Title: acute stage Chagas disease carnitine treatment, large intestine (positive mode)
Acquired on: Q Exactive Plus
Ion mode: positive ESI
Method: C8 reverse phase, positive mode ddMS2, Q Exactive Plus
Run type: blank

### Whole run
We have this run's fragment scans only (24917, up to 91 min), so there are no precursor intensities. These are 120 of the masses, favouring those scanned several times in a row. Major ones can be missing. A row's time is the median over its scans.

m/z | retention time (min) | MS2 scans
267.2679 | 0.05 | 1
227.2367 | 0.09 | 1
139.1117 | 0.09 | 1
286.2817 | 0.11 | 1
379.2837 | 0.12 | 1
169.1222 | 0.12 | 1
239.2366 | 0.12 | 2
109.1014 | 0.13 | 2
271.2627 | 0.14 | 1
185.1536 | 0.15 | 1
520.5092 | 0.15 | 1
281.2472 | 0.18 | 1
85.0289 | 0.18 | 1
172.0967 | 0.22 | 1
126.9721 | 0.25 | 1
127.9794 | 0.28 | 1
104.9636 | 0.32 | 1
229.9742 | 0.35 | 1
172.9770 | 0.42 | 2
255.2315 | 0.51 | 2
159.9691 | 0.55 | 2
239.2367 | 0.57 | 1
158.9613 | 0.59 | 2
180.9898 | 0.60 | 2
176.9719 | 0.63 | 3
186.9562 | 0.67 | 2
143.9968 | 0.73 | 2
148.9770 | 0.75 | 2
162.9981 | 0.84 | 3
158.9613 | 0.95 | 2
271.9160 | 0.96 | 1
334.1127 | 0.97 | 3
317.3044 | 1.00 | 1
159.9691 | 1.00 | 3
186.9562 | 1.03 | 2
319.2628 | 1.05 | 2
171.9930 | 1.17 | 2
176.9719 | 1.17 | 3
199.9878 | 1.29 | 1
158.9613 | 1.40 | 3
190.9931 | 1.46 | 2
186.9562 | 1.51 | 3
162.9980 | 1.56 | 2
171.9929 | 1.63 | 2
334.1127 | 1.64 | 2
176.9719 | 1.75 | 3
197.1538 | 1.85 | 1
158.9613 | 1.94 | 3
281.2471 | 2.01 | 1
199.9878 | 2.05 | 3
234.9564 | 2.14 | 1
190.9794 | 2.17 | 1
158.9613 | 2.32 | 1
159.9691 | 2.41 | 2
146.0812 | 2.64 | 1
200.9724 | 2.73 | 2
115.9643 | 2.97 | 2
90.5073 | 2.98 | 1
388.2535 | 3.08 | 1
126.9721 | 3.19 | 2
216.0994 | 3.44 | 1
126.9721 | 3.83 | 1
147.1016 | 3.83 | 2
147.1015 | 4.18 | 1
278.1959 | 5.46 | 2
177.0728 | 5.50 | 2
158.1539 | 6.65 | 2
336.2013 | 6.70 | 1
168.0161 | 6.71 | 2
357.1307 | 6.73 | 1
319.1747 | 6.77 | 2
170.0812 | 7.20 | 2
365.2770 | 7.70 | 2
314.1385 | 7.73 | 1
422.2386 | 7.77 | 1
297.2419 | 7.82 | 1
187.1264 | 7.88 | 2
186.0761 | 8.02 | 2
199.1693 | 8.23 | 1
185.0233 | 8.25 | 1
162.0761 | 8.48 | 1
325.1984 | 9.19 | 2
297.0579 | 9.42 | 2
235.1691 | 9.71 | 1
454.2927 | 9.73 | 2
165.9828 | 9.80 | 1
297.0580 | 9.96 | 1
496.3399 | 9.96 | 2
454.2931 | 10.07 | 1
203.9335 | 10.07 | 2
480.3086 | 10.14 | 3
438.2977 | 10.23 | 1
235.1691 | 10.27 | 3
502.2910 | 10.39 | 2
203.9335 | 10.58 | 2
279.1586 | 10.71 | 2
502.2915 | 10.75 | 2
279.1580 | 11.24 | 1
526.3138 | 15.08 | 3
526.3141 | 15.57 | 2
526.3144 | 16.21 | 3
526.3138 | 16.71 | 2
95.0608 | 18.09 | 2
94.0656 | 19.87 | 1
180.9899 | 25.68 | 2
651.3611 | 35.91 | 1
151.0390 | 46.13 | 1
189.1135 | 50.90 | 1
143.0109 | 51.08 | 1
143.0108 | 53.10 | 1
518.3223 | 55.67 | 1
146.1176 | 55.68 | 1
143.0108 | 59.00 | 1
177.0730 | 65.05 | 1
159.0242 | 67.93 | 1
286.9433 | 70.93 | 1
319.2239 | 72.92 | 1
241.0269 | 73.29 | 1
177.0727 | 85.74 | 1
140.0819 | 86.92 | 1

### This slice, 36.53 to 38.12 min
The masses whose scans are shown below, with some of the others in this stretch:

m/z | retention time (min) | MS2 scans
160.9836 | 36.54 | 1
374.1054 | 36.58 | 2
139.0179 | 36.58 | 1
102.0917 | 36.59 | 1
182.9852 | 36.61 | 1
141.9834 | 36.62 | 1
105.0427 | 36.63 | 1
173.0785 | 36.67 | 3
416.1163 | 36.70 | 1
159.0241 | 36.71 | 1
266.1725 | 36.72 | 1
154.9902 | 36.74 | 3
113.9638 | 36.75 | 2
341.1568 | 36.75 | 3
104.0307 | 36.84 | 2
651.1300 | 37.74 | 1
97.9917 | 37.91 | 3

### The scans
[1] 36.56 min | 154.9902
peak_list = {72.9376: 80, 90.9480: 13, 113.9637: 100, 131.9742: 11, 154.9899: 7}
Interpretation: Likely inorganic or metal-containing ion.

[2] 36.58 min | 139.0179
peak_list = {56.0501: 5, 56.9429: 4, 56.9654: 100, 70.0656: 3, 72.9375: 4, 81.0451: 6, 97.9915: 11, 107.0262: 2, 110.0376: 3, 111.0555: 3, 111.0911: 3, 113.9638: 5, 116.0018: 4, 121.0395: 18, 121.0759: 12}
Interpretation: Not annotated.

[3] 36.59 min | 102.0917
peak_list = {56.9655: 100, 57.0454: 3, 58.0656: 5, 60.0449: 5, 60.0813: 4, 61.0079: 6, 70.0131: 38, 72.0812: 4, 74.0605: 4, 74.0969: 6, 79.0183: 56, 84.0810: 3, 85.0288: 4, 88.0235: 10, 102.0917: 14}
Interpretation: Fragments with one fitting formula: 74.0969 C4H12N+.

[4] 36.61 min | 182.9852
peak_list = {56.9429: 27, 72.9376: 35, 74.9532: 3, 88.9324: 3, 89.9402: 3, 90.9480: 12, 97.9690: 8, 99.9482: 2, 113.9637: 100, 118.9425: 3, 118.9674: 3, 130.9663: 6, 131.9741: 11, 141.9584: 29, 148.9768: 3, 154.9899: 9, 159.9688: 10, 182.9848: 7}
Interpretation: Likely inorganic or metal-containing ion.

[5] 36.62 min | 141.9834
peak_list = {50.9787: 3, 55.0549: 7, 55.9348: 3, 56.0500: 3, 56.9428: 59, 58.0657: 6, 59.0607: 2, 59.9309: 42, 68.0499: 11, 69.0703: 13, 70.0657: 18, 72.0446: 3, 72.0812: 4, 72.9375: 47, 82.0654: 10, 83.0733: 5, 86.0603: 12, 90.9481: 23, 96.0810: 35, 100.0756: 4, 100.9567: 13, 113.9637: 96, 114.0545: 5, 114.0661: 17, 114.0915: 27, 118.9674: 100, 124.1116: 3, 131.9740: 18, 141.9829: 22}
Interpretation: Unassigned.

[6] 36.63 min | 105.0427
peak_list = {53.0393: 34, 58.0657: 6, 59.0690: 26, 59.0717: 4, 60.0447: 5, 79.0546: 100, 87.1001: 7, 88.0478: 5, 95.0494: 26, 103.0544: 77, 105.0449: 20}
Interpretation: Unknown.

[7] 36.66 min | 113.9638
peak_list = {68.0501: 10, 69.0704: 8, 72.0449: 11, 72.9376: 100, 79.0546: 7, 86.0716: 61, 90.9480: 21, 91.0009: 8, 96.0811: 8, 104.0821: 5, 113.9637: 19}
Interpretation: Likely iron adduct ion: FeC2H4NO+.

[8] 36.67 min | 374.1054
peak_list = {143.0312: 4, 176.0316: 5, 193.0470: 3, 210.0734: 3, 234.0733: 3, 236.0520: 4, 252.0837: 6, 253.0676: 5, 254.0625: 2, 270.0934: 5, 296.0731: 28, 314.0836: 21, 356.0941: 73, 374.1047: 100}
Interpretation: Fragment formulas: 252.0837 C10H15NNaO5+, 176.0316 C7H7NNaO3+. Likely formula C13H21NO10 ([M+Na]+, ion C13H21NNaO10+).

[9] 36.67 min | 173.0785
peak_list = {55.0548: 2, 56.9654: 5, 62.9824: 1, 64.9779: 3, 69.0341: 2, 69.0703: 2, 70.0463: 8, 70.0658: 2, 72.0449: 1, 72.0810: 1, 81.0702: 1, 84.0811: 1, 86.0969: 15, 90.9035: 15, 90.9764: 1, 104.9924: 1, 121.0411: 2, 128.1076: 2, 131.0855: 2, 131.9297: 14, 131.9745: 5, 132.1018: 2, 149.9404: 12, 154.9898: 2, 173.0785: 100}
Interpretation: No confident match or formula.

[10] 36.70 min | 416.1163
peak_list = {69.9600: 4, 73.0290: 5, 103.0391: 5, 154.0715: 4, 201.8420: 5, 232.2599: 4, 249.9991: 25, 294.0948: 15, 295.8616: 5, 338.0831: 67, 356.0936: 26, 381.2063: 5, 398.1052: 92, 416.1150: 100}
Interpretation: Fragment formulas: 398.1052 C15H21NNaO10+, 294.0948 C12H17NNaO6+. Likely formula C15H23NO11 ([M+Na]+, ion C15H23NNaO11+).
Candidates for C15H23NO11 [M+Na]+, with the chance of each:
- CC(=O)NC1C(O)CC(O)(C(=O)O)OC1C(OC(C)=O)C(O)COC(C)=O: 0.13
- CC(=O)NC1C(O)CC(O)(C(=O)O)OC1C(O)C(COC(C)=O)OC(C)=O: 0.08
- CC(=O)NC(C(O)CC(=O)C(=O)O)C(O)C(OC(C)=O)C(O)COC(C)=O: 0.04
- CC(=O)NC1C(OC(C)=O)CC(O)(C(=O)O)OC1C(O)C(O)COC(C)=O (in silico): 0.03
- not listed: 0.72

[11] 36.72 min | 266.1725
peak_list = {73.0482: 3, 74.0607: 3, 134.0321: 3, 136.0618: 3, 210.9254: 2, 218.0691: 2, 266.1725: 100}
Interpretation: Ion formula C13H25NNaO3+; adduct and structure open. This ion alone may not settle the call.

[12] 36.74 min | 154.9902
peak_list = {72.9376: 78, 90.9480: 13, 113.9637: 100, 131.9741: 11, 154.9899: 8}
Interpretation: Likely inorganic or metal-containing ion.

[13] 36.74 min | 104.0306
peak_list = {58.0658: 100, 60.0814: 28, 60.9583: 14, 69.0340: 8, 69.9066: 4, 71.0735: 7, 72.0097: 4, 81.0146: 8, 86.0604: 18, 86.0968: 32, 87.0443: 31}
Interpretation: Unassigned.

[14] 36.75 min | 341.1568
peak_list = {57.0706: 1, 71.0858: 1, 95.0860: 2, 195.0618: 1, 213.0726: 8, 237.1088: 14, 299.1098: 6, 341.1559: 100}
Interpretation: Assigned ions: 299.1098 C12H20NaO7+, 213.0726 C8H14NaO5+, 95.0860 C7H11+, 71.0858 C5H11+. Likely formula C15H26O7 ([M+Na]+, ion C15H26NaO7+).
Candidates for C15H26O7 [M+Na]+, with the chance of each:
- CC(O)CC(=O)OC(C)CC(=O)OC(C)CC(=O)OC(C)C (in silico): 0.08
- tripropyl 2-hydroxypropane-1,2,3-tricarboxylate, CCCOC(=O)CC(O)(CC(=O)OCCC)C(=O)OCCC: 0.03
- not listed: 0.89

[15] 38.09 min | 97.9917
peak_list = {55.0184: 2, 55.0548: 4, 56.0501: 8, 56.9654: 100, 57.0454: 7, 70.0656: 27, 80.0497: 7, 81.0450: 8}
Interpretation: Likely inorganic or metal-containing ion. This scan alone may not settle the call.

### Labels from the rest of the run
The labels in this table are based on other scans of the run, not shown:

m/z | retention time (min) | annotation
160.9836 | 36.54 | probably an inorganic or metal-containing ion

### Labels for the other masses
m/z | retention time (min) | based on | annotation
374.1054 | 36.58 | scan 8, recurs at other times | probably C13H21NO10 [M+Na]+ (perhaps background, or a peak's tail)
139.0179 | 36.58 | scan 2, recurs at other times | unassigned (perhaps background, or a peak's tail)
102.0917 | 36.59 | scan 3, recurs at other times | unassigned (perhaps background, or a peak's tail)
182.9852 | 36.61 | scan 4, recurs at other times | probably an inorganic or metal-containing ion (perhaps background, or a peak's tail)
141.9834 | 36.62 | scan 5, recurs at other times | unassigned (perhaps background, or a peak's tail)
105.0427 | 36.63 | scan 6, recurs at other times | unassigned (perhaps background, or a peak's tail)
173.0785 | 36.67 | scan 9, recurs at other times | unassigned (perhaps background, or a peak's tail)
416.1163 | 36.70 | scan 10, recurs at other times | probably C15H23NO11 [M+Na]+ (perhaps background, or a peak's tail)
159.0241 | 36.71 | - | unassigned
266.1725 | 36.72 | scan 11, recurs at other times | probably C13H25NNaO3+ (perhaps background, or a peak's tail)
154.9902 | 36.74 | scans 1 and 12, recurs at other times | probably an inorganic or metal-containing ion (perhaps background, or a peak's tail)
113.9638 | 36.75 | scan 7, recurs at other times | probably an iron adduct ion (perhaps background, or a peak's tail)
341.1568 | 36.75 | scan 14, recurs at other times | probably C15H26O7 [M+Na]+ (perhaps background, or a peak's tail)
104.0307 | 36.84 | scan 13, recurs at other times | unassigned (perhaps background, or a peak's tail)
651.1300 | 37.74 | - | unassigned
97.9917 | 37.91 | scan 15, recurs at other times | probably an inorganic or metal-containing ion (perhaps background, or a peak's tail)